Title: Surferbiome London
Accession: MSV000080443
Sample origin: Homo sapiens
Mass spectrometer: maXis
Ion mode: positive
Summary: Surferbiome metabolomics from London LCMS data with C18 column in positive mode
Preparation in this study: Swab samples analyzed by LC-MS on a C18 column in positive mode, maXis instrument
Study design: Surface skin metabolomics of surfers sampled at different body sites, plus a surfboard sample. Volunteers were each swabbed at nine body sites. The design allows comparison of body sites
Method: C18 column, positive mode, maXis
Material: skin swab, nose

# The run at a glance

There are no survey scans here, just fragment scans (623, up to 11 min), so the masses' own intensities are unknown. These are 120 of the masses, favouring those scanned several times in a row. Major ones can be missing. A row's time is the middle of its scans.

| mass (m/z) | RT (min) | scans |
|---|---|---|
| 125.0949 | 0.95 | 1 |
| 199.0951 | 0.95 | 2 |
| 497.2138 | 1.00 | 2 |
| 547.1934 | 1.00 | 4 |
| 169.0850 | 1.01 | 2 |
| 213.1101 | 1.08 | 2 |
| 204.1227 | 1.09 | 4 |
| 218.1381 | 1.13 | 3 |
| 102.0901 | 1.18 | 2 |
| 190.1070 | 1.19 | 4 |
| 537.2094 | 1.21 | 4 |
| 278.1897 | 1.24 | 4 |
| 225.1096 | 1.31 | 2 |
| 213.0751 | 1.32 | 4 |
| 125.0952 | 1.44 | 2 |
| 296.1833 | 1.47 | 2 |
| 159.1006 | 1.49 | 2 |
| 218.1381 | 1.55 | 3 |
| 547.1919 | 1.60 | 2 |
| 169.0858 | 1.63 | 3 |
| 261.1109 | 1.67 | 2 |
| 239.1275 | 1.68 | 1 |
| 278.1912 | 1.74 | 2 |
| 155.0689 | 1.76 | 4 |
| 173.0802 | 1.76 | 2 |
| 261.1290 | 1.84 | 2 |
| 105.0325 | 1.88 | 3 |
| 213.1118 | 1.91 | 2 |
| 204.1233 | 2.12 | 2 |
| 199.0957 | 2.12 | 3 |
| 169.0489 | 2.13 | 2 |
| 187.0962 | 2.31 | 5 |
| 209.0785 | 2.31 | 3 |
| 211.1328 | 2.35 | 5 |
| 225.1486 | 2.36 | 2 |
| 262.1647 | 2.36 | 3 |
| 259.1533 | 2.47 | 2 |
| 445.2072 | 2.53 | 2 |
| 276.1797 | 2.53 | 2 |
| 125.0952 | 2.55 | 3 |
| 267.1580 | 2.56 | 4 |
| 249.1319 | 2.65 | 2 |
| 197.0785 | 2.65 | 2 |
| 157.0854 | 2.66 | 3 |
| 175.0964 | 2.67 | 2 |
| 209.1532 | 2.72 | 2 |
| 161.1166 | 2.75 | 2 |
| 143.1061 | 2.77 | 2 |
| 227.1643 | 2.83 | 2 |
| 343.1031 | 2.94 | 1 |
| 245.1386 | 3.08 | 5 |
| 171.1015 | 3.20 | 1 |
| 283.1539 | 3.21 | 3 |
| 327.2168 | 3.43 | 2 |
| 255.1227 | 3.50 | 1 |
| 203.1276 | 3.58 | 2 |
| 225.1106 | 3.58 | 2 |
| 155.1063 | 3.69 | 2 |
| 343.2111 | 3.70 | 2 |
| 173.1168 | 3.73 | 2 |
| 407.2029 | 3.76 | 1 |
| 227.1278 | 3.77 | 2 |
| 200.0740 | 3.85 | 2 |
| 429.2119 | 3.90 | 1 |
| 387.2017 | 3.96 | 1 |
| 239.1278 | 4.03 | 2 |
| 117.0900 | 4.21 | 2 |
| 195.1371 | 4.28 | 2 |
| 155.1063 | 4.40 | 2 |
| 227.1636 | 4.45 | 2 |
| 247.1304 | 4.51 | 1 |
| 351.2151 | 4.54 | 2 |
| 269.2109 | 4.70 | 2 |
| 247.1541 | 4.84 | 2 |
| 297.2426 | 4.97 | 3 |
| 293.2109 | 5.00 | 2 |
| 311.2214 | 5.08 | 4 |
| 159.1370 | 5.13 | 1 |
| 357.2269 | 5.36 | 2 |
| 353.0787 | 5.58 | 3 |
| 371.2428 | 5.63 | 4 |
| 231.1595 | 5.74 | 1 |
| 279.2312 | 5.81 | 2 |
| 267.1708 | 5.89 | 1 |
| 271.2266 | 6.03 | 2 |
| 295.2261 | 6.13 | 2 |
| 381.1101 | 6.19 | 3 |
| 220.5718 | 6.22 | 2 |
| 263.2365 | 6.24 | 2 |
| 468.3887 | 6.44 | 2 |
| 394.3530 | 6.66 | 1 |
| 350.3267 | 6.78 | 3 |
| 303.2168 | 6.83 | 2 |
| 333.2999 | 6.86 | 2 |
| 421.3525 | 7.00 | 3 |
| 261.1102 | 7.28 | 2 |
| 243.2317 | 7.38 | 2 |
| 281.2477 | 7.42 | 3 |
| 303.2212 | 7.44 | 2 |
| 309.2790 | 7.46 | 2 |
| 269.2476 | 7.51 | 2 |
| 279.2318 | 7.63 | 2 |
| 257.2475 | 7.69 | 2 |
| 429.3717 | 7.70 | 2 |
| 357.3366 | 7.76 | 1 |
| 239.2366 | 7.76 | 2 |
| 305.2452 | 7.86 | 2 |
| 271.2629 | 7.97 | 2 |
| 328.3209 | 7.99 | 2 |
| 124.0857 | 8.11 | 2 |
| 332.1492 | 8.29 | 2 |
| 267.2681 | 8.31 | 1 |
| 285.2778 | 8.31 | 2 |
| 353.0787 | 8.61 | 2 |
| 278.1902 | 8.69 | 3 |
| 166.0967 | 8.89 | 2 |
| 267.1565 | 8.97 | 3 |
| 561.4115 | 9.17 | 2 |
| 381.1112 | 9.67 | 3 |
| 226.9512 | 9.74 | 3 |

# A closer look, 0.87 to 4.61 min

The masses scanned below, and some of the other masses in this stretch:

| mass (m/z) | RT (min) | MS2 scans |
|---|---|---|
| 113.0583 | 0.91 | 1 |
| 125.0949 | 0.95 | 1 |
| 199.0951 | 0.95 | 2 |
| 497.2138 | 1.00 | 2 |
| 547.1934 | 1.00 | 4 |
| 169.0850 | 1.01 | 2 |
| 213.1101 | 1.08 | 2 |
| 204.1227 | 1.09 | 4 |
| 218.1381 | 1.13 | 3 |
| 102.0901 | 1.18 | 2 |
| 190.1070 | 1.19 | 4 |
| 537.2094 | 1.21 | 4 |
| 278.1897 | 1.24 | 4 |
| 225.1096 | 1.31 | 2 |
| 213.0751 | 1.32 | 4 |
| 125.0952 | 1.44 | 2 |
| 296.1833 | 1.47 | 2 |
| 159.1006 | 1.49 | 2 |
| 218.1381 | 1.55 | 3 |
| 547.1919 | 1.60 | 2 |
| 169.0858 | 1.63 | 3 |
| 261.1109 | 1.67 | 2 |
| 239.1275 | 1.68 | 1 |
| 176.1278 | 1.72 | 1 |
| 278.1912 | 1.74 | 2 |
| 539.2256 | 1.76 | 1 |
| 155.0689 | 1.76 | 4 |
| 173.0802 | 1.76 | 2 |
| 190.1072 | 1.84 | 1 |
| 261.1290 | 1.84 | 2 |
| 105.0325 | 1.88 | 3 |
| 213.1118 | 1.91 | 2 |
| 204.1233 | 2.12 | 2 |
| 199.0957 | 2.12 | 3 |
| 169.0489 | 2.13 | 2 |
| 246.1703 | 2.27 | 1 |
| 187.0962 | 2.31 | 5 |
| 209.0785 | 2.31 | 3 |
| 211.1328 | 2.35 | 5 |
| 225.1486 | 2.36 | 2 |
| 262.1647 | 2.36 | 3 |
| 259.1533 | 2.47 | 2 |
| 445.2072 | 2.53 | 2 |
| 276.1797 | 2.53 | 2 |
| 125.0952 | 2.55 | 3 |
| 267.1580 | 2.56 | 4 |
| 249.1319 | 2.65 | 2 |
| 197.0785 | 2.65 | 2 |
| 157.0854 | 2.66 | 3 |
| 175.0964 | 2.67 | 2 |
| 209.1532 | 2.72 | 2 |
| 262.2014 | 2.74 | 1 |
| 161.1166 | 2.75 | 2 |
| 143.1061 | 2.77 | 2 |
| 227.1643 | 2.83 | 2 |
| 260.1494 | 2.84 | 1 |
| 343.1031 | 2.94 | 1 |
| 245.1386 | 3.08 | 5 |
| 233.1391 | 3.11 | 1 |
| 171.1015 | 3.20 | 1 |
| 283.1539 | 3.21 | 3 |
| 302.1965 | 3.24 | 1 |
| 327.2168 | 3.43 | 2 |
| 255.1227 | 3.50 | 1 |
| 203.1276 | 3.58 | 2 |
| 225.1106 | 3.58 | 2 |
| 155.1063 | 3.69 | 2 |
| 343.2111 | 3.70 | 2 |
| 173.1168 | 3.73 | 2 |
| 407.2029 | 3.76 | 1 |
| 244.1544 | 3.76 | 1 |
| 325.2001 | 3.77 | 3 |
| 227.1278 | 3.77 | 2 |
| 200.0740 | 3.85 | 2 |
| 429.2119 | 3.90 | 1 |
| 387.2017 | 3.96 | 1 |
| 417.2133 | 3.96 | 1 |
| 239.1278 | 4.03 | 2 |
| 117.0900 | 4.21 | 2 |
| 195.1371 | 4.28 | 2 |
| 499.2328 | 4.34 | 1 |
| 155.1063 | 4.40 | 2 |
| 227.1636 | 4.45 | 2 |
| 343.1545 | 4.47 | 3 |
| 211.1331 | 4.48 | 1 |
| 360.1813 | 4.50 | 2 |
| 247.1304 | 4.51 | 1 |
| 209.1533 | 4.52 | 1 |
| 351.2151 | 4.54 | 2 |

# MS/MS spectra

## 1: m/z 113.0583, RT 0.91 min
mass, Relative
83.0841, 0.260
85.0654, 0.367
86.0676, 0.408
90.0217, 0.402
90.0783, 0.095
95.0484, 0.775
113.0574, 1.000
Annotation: Losses from the precursor: H2O to 95.0484.

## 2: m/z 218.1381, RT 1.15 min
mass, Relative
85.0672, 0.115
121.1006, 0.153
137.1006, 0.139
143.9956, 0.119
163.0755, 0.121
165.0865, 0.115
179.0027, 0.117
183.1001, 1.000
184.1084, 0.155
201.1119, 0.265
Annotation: The ion is C10H20NO4+. (p = 0.98).
Assigned peaks:
  121.1006 = C9H13+
  183.1001 = C10H15O3+ (loss of H2O + NH3)
  201.1119 = C10H17O4+ (loss of NH3)

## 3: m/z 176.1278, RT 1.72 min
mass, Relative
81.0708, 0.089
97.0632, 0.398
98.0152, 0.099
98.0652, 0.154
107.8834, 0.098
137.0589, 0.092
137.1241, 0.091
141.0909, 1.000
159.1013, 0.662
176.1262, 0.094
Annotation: The ion is C8H18NO3+. (p = 0.98).
Assigned peaks:
  141.0909 = C8H13O2+ (loss of H2O + NH3)
  159.1013 = C8H15O3+ (loss of NH3)
  176.1262 = C8H18NO3+ precursor

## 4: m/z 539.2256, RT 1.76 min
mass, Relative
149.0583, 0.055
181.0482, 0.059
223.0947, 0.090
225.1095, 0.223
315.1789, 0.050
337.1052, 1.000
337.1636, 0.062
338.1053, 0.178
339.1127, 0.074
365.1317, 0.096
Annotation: Best ion formula, uncertain: C28H36NaO9+. (p = 0.54).
Assigned peaks:
  149.0583 = C9H9O2+
  181.0482 = C9H9O4+
  223.0947 = C12H15O4+
  225.1095 = C10H18NaO4+
  315.1789 = C16H27O6+
  337.1636 = C18H25O6+

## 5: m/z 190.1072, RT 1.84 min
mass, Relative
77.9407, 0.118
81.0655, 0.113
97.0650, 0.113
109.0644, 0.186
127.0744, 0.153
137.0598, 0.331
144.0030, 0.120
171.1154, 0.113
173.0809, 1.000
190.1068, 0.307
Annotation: The ion is C8H16NO4+. (p = 0.98).
Assigned peaks:
  97.0650 = C6H9O+ (loss of C2H7NO3)
  109.0644 = C7H9O+
  127.0744 = C7H11O2+ (loss of CH5NO2)
  137.0598 = C8H9O2+ (loss of 2 H2O + NH3)
  173.0809 = C8H13O4+ (loss of NH3)
  190.1068 = C8H16NO4+ precursor

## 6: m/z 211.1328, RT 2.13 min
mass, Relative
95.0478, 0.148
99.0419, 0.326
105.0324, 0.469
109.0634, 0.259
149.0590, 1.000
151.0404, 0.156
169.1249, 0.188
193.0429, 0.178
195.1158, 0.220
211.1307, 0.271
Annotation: The ion is C12H19O3+. (p = 0.91).
Assigned peaks:
  95.0478 = C6H7O+
  105.0324 = C7H5O+
  109.0634 = C7H9O+
  149.0590 = C9H9O2+
  211.1307 = C12H19O3+ precursor

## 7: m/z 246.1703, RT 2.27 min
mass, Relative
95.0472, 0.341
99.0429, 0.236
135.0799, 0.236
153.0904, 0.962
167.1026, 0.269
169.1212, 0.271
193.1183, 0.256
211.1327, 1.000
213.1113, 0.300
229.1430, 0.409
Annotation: The ion is C12H24NO4+. (p = 1.00).
Assigned peaks:
  99.0429 = C5H7O2+
  135.0799 = C9H11O+
  153.0904 = C9H13O2+
  169.1212 = C10H17O2+ (loss of C2H7NO2)
  211.1327 = C12H19O3+ (loss of H2O + NH3)
  229.1430 = C12H21O4+ (loss of NH3)

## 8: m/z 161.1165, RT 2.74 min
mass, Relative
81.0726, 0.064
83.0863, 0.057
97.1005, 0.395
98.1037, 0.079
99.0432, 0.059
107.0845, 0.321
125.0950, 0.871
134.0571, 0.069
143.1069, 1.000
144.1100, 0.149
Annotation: Likely formula C8H16O3 ([M+H]+, ion C8H17O3+). (p = 0.97).
Assigned peaks:
  97.1005 = C7H13+ (loss of CH2O2 + H2O)
  99.0432 = C5H7O2+
  107.0845 = C8H11+ (loss of 3 H2O)
  125.0950 = C8H13O+ (loss of 2 H2O)
  143.1069 = C8H15O2+ (loss of H2O)
Possible structures for C8H16O3 [M+H]+ (probability):
  3-Hydroxyoctanoic acid, CCCCCC(O)CC(=O)O 0.26
  8-Hydroxyoctanoic acid, O=C(O)CCCCCCCO 0.18
  7-Hydroxyoctanoic acid, CC(O)CCCCCC(=O)O 0.10
  something else 0.46

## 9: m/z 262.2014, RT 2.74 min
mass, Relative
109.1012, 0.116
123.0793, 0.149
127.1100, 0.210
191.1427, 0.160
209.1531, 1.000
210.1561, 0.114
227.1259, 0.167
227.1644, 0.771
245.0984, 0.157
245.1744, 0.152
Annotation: The ion is C13H28NO4+. (p = 0.90).
Assigned peaks:
  109.1012 = C8H13+
  123.0793 = C8H11O+
  191.1427 = C13H19O+
  209.1531 = C13H21O2+ (loss of 2 H2O + NH3)
  227.1644 = C13H23O3+ (loss of H2O + NH3)
  245.1744 = C13H25O4+ (loss of NH3)

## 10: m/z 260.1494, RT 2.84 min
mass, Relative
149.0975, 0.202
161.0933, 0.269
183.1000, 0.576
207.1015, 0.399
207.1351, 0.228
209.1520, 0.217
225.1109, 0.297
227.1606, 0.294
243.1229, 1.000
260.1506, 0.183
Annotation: The ion is C12H22NO5+. (p = 0.97).
Assigned peaks:
  183.1000 = C10H15O3+ (loss of C2H7NO2)
  207.1015 = C12H15O3+ (loss of 2 H2O + NH3)
  225.1109 = C12H17O4+ (loss of H2O + NH3)
  243.1229 = C12H19O5+ (loss of NH3)
  260.1506 = C12H22NO5+ precursor

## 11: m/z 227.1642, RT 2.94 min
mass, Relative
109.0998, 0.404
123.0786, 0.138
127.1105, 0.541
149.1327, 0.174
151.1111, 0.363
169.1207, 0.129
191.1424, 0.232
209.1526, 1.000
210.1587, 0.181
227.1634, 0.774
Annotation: The ion is C13H23O3+. (p = 1.00).
Assigned peaks:
  109.0998 = C8H13+
  127.1105 = C8H15O+
  149.1327 = C11H17+ (loss of C2H6O3)
  151.1111 = C10H15O+ (loss of C3H8O2)
  169.1207 = C10H17O2+ (loss of C3H6O)
  191.1424 = C13H19O+ (loss of 2 H2O)
  209.1526 = C13H21O2+ (loss of H2O)
  227.1634 = C13H23O3+ precursor

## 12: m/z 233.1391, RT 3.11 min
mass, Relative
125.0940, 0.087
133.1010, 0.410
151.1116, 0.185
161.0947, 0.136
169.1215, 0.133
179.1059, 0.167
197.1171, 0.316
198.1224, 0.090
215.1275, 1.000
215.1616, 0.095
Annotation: Likely formula C11H20O5 ([M+H]+, ion C11H21O5+). (p = 0.94).
Assigned peaks:
  133.1010 = C10H13+
  151.1116 = C10H15O+
  161.0947 = C11H13O+
  169.1215 = C10H17O2+ (loss of CH2O2 + H2O)
  179.1059 = C11H15O2+ (loss of 3 H2O)
  197.1171 = C11H17O3+ (loss of 2 H2O)
  215.1275 = C11H19O4+ (loss of H2O)
Possible structures for C11H20O5 [M+H]+ (probability):
  3-hydroxyundecanedioic acid, O=C(O)CCCCCCCC(O)CC(=O)O 0.19
  something else 0.81

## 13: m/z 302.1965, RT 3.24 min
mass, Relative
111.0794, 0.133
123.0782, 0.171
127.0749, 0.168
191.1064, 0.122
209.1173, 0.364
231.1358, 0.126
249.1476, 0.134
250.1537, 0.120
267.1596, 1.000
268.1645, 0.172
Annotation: The ion is C15H28NO5+. (p = 0.98).
Assigned peaks:
  111.0794 = C7H11O+
  127.0749 = C7H11O2+
  191.1064 = C12H15O2+
  209.1173 = C12H17O3+
  231.1358 = C15H19O2+
  249.1476 = C15H21O3+ (loss of 2 H2O + NH3)
  267.1596 = C15H23O4+ (loss of H2O + NH3)

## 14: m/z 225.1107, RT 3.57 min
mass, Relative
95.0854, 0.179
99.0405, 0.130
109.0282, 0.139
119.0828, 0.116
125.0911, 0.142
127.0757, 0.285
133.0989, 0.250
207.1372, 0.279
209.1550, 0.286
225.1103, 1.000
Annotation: Best ion formula, uncertain: C12H17O4+. A better scan would help confirm this.

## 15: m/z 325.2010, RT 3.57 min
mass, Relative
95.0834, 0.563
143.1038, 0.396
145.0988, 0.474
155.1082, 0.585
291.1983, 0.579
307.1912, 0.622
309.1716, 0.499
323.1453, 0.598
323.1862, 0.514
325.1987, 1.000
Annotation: Best ion formula, uncertain: C18H29O5+.

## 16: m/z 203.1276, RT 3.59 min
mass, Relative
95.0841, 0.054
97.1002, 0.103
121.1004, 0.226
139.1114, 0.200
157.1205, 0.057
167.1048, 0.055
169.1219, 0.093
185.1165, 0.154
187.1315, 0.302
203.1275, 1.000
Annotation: The ion is C10H19O4+.

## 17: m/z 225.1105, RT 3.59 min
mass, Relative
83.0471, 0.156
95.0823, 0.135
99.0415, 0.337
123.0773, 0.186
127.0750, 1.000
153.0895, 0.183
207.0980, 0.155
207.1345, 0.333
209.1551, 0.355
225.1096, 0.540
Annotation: The ion is C10H18NaO4+. Another ion of the same compound would help confirm this. (p = 0.97).
Assigned peaks:
  83.0471 = C3H8NaO+
  99.0415 = C3H8NaO2+
  123.0773 = C6H12NaO+
  127.0750 = C7H11O2+ (loss of C3H7NaO2)
  153.0895 = C9H13O2+
  207.0980 = C10H16NaO3+ (loss of H2O)
  225.1096 = C10H18NaO4+ precursor

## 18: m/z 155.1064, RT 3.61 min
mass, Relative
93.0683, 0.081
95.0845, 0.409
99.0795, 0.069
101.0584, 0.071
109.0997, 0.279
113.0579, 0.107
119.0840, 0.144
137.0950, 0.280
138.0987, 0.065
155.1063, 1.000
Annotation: Likely formula C9H14O2 ([M+H]+, ion C9H15O2+). (p = 0.92). Class: Lactones. A better scan would help confirm this.
Assigned peaks:
  95.0845 = C7H11+ (loss of C2H4O2)
  99.0795 = C6H11O+ (loss of C3H4O)
  101.0584 = C5H9O2+ (loss of C4H6)
  137.0950 = C9H13O+ (loss of H2O)
  155.1063 = C9H15O2+ precursor
Possible structures for C9H14O2 [M+H]+ (probability):
  Octahydrocoumarin, trans-(-)-, O=C1CCC2CCCCC2O1 0.30
  5-pent-1-enyloxolan-2-one, CCCC=CC1CCC(=O)O1 0.16
  5-(3-methylbut-1-enyl)oxolan-2-one, CC(C)C=CC1CCC(=O)O1 0.04
  5-(2,2-dimethylcyclopropyl)oxolan-2-one, CC1(C)CC1C1CCC(=O)O1 0.03
  something else 0.47

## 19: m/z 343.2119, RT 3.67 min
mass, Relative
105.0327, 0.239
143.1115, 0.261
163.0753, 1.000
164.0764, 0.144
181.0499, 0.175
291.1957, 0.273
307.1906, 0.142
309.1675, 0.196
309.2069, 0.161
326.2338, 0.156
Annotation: Best ion formula, uncertain: C18H31O6+. Another ion of the same compound would help confirm this. (p = 0.51).
Assigned peaks:
  105.0327 = C7H5O+
  163.0753 = C10H11O2+
  181.0499 = C9H9O4+
  307.1906 = C18H27O4+ (loss of 2 H2O)
  309.1675 = C17H25O5+

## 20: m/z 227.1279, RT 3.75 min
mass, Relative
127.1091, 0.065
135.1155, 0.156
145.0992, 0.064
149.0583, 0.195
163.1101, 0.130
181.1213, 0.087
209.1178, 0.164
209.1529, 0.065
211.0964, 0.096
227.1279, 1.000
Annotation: Likely formula C12H18O4 ([M+H]+, ion C12H19O4+). (p = 0.89).
Assigned peaks:
  135.1155 = C10H15+ (loss of C2H4O4)
  149.0583 = C9H9O2+
  163.1101 = C11H15O+ (loss of CH2O2 + H2O)
  181.1213 = C11H17O2+ (loss of CH2O2)
  211.0964 = C11H15O4+ (loss of CH4)
  227.1279 = C12H19O4+ precursor

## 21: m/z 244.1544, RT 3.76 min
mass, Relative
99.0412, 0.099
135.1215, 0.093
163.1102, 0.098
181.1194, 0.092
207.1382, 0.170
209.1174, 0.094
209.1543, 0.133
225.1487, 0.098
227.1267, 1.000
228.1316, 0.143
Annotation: Appears at about the same time as scan 20, and the two masses fit one molecule, C12H18O4, as [M+H]+ there and [M+NH4]+ here. That would make the ion C12H22NO4+.
Assigned peaks:
  163.1102 = C11H15O+
  209.1174 = C12H17O3+ (loss of H2O + NH3)
  227.1267 = C12H19O4+ (loss of NH3)

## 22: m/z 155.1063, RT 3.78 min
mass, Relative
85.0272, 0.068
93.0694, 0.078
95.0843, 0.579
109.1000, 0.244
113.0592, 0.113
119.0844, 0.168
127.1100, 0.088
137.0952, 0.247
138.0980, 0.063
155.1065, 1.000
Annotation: The ion is C9H15O2+. (p = 1.00).
Assigned peaks:
  85.0272 = C4H5O2+ (loss of C5H10)
  93.0694 = C7H9+ (loss of C2H6O2)
  95.0843 = C7H11+ (loss of C2H4O2)
  109.1000 = C8H13+ (loss of CH2O2)
  113.0592 = C6H9O2+ (loss of C3H6)
  119.0844 = C9H11+ (loss of 2 H2O)
  137.0952 = C9H13O+ (loss of H2O)
  155.1065 = C9H15O2+ precursor

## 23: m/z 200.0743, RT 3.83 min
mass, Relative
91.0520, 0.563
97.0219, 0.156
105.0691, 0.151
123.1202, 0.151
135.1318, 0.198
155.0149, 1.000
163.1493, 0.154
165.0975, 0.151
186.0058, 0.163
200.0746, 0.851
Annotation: Best ion formula, uncertain: C9H14NO2S+. Much of the strong signal is not assigned to this ion.

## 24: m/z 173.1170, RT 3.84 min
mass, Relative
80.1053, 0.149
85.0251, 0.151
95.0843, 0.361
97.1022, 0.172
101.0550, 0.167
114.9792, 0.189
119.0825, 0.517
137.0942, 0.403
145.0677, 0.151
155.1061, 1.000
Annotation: Likely formula C9H16O3 ([M+H]+, ion C9H17O3+).

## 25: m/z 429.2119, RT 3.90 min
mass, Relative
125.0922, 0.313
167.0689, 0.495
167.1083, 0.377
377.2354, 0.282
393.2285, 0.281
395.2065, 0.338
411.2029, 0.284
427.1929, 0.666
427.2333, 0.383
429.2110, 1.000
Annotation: Best ion formula, uncertain: C21H33O9+.

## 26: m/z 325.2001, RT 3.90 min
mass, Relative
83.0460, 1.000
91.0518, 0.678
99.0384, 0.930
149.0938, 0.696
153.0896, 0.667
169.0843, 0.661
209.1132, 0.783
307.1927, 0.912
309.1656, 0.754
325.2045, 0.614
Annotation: Best ion formula, uncertain: C18H29O5+. A better scan would help confirm this. Much of the strong signal is not assigned to this ion.

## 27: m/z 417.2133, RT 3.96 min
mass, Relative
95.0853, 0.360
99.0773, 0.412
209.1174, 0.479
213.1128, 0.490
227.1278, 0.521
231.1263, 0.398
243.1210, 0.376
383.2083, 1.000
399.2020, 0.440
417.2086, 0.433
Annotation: Losses from the precursor: H2O to 399.2020. Small ions: 95.0853 C7H11+. Tentative formulas, best first: C21H29N4O5+ 0.22.

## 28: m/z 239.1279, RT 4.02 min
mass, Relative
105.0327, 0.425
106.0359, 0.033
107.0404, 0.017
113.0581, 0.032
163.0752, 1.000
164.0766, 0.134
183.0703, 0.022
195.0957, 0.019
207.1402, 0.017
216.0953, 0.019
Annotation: Likely formula C13H18O4 ([M+H]+, ion C13H19O4+). (p = 0.93). Class: Benzene and substituted derivatives. A better scan would help confirm this.
Assigned peaks:
  105.0327 = C7H5O+
  163.0752 = C10H11O2+ (loss of C3H8O2)
Possible structures for C13H18O4 [M+H]+ (probability):
  1-(2-hydroxypropoxy)propan-2-yl benzoate, CC(O)COCC(C)OC(=O)c1ccccc1 0.17
  1-(1-hydroxypropan-2-yloxy)propan-2-yl benzoate, CC(CO)OCC(C)OC(=O)c1ccccc1 0.08
  2-(2-hydroxypropoxy)propyl benzoate, CC(O)COC(C)COC(=O)c1ccccc1 0.08
  3-(3-hydroxypropoxy)propyl benzoate, O=C(OCCCOCCCO)c1ccccc1 0.05
  2-(1-hydroxypropan-2-yloxy)propyl benzoate, CC(CO)OC(C)COC(=O)c1ccccc1 0.04
  something else 0.58

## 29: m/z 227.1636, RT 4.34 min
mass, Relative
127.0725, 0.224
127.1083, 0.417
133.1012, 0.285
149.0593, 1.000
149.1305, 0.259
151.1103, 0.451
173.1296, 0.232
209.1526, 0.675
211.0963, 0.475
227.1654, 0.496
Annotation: The ion is C13H23O3+. A better scan would help confirm this. Much of the strong signal is not assigned to this ion.

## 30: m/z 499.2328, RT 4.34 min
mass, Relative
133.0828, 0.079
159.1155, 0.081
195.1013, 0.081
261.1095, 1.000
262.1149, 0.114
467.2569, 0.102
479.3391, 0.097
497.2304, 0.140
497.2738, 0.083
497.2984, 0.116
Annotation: Best ion formula, uncertain: C26H36NaO8+. A better scan would help confirm this. (p = 0.72).
Assigned peaks:
  159.1155 = C12H15+
  195.1013 = C11H15O3+

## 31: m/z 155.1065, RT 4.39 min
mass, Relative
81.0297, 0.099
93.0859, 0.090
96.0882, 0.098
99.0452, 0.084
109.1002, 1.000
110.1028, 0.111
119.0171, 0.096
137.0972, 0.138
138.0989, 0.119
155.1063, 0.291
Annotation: Likely formula C9H14O2 ([M+H]+, ion C9H15O2+). A better scan would help confirm this. (p = 0.91).
Assigned peaks:
  109.1002 = C8H13+ (loss of CH2O2)
  155.1063 = C9H15O2+ precursor
Possible structures for C9H14O2 [M+H]+ (probability):
  4-methyl-2-propan-2-yl-2,3-dihydropyran-6-one, CC1=CC(=O)OC(C(C)C)C1 0.34
  2-nonen-4-olide, CCCCCC1C=CC(=O)O1 0.14
  2-butan-2-yl-2,3-dihydropyran-6-one, CCC(C)C1CC=CC(=O)O1 0.03
  2-butyl-3-methyl-2H-furan-5-one, CCCCC1OC(=O)C=C1C 0.03
  2-(3-methylcyclohexen-1-yl)acetic acid, CC1C=C(CC(=O)O)CCC1 0.03
  something else 0.43

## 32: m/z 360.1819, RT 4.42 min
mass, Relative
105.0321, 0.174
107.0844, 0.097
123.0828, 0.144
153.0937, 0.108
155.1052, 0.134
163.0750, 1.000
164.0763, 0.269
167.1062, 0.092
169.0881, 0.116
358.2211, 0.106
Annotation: Best ion formula, uncertain: C20H26NO5+. (p = 0.65).
Assigned peaks:
  105.0321 = C7H5O+
  107.0844 = C8H11+
  155.1052 = C9H15O2+
  163.0750 = C10H11O2+
  167.1062 = C10H15O2+
  169.0881 = C12H11N+•
Possible structures for C20H22O5 [M+NH4]+ (probability):
  Di(propylene glycol) dibenzoate, CC(COCC(C)OC(=O)c1ccccc1)OC(=O)c1ccccc1 0.28
  2-(2-benzoyloxypropoxy)propyl benzoate, CC(COC(=O)c1ccccc1)OCC(C)OC(=O)c1ccccc1 0.03
  something else 0.69

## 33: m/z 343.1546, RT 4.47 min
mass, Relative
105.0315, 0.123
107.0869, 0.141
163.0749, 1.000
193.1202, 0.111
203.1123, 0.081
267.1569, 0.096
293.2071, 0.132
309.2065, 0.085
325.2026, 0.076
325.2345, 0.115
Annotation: Tentatively Di(propylene glycol) dibenzoate, CC(COCC(C)OC(=O)c1ccccc1)OC(=O)c1ccccc1 or a related isomer (C20H22O5, [M+H]+). (p = 0.68).
Assigned peaks:
  163.0749 = C10H11O2+
Possible structures for C20H22O5 [M+H]+ (probability):
  Di(propylene glycol) dibenzoate, CC(COCC(C)OC(=O)c1ccccc1)OC(=O)c1ccccc1 0.43
  2-(2-benzoyloxypropoxy)propyl benzoate, CC(COC(=O)c1ccccc1)OCC(C)OC(=O)c1ccccc1 0.07
  something else 0.50

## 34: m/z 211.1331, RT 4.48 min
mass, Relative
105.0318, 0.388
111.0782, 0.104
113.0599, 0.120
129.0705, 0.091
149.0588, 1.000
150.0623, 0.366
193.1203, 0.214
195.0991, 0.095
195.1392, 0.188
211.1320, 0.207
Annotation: The ion is C12H19O3+. (p = 0.95).
Assigned peaks:
  113.0599 = C6H9O2+ (loss of C6H10O)
  149.0588 = C9H9O2+
  193.1203 = C12H17O2+ (loss of H2O)
  211.1320 = C12H19O3+ precursor

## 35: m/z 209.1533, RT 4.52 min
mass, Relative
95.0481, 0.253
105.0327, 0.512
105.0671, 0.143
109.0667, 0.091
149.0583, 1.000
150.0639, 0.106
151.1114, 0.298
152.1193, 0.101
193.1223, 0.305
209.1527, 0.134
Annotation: The ion is C13H21O2+. (p = 0.93).
Assigned peaks:
  95.0481 = C6H7O+
  105.0327 = C7H5O+
  151.1114 = C10H15O+ (loss of C3H6O)
  193.1223 = C12H17O2+ (loss of CH4)
  209.1527 = C13H21O2+ precursor
Possible structures for C13H20O2 [M+H]+ (probability):
  CC(=O)C=CC12OC1(C)CCCC2(C)C 0.23
  something else 0.77

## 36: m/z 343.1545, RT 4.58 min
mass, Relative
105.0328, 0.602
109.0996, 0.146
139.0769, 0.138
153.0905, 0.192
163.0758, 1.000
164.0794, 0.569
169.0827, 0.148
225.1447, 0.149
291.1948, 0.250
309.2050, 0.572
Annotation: The ion is C20H23O5+. Much of the strong signal is not assigned to this ion.

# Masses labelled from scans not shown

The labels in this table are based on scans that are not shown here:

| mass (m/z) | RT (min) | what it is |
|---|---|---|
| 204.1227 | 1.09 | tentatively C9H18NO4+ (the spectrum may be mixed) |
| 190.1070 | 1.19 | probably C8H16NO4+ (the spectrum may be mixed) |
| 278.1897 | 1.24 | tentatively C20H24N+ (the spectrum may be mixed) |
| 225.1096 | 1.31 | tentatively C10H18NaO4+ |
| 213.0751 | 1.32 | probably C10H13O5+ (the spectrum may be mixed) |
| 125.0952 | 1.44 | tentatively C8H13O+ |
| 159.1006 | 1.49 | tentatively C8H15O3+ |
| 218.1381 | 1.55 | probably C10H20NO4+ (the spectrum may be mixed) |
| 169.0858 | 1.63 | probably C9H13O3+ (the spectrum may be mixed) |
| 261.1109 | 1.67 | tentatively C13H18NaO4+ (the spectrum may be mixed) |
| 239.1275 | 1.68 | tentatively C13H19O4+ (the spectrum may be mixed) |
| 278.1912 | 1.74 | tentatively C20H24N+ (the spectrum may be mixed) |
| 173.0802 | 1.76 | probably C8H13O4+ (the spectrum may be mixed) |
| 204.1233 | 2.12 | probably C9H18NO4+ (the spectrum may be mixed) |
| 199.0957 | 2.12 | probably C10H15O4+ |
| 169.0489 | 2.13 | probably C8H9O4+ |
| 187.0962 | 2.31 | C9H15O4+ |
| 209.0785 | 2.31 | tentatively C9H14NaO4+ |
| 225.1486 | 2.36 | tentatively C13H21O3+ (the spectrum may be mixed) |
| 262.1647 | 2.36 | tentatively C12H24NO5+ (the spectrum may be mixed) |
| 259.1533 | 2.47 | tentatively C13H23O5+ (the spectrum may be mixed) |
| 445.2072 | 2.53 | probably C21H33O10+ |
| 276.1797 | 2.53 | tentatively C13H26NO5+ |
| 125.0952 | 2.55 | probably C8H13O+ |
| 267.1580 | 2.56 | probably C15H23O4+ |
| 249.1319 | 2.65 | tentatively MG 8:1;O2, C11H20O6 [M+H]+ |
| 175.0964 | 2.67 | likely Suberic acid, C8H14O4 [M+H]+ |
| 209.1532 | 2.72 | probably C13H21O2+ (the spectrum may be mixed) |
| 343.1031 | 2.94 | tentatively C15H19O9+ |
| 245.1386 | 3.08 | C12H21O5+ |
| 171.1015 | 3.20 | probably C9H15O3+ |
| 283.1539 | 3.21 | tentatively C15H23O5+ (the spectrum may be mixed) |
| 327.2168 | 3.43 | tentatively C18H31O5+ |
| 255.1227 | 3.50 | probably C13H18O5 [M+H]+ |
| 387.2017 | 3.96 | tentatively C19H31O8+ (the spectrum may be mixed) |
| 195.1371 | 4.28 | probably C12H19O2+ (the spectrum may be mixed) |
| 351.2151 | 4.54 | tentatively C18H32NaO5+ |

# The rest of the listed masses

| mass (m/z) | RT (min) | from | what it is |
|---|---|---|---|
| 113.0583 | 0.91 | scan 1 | unlabelled |
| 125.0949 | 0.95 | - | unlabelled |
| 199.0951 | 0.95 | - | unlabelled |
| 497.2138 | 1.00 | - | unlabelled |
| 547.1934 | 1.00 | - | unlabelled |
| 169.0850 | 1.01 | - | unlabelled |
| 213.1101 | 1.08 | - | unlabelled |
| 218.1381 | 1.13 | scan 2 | C10H20NO4+ |
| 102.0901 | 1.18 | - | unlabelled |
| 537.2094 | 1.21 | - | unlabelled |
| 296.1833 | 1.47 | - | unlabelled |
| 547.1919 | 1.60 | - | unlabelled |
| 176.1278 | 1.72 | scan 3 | C8H18NO3+ |
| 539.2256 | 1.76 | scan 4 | tentatively C28H36NaO9+ |
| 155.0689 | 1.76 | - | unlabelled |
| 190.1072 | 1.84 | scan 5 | C8H16NO4+ |
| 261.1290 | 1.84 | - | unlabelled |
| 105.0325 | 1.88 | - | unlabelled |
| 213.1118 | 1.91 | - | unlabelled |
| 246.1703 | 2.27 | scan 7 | C12H24NO4+ |
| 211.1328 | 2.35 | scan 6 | C12H19O3+ |
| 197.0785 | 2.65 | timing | probably [M+Na]+ of the molecule that gives 175.0964 (likely Suberic acid) |
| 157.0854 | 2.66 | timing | probably [M+H-H2O]+ of the molecule that gives 175.0964 (likely Suberic acid) |
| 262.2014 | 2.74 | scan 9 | C13H28NO4+ |
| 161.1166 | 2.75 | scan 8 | probably C8H16O3 [M+H]+ |
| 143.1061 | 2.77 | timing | probably [M+H-H2O]+ of the molecule that gives 161.1166 (C8H16O3) |
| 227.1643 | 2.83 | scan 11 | C13H23O3+ |
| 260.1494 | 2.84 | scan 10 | C12H22NO5+ |
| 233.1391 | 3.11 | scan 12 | probably C11H20O5 [M+H]+ |
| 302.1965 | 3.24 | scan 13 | C15H28NO5+ |
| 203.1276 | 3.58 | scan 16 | probably C10H19O4+ |
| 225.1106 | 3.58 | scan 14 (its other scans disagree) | tentatively C12H17O4+ |
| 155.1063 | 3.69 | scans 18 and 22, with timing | probably [M+H-H2O]+ of the molecule that gives 173.1168 (C9H16O3) |
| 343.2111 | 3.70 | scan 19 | tentatively C18H31O6+ |
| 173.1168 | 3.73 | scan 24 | probably C9H16O3 [M+H]+ |
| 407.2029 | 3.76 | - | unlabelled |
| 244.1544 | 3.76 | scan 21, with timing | probably [M+NH4]+ of the molecule that gives 227.1278 (C12H18O4) |
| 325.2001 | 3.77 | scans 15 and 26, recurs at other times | tentatively C18H29O5+ (perhaps background, or a peak's tail) |
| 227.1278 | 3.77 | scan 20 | probably C12H18O4 [M+H]+ |
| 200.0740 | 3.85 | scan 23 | tentatively C9H14NO2S+ (the spectrum may be mixed) |
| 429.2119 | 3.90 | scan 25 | tentatively C21H33O9+ |
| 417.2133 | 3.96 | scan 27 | unlabelled |
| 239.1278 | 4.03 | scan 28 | probably C13H18O4 [M+H]+ |
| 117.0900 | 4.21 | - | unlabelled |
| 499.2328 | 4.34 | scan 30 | tentatively C26H36NaO8+ |
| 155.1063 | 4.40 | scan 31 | probably C9H14O2 [M+H]+ |
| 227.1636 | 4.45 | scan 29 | probably C13H23O3+ (the spectrum may be mixed) |
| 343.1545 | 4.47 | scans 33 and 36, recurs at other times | tentatively Di(propylene glycol) dibenzoate or an isomer, C20H22O5 [M+H]+, usually a lab contaminant (perhaps background, or a peak's tail) |
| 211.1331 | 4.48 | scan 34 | C12H19O3+ |
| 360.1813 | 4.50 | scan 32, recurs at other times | tentatively C20H26NO5+ (perhaps background, or a peak's tail) |
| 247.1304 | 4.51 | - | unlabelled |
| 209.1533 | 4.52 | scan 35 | C13H21O2+ |

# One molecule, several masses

- At 2.67 min, 3 masses probably come from one molecule, likely Suberic acid (C8H14O4): 175.0964 [M+H]+, 197.0785 [M+Na]+ and 157.0854 [M+H-H2O]+.
- At 2.75 min, 2 masses probably come from one molecule, C8H16O3: 161.1166 [M+H]+ and 143.1061 [M+H-H2O]+.
- At 3.73 min, 2 masses probably come from one molecule, C9H16O3: 173.1168 [M+H]+ and 155.1063 [M+H-H2O]+.
- At 3.77 min, 2 masses probably come from one molecule, C12H18O4: 227.1278 [M+H]+ and 244.1544 [M+NH4]+.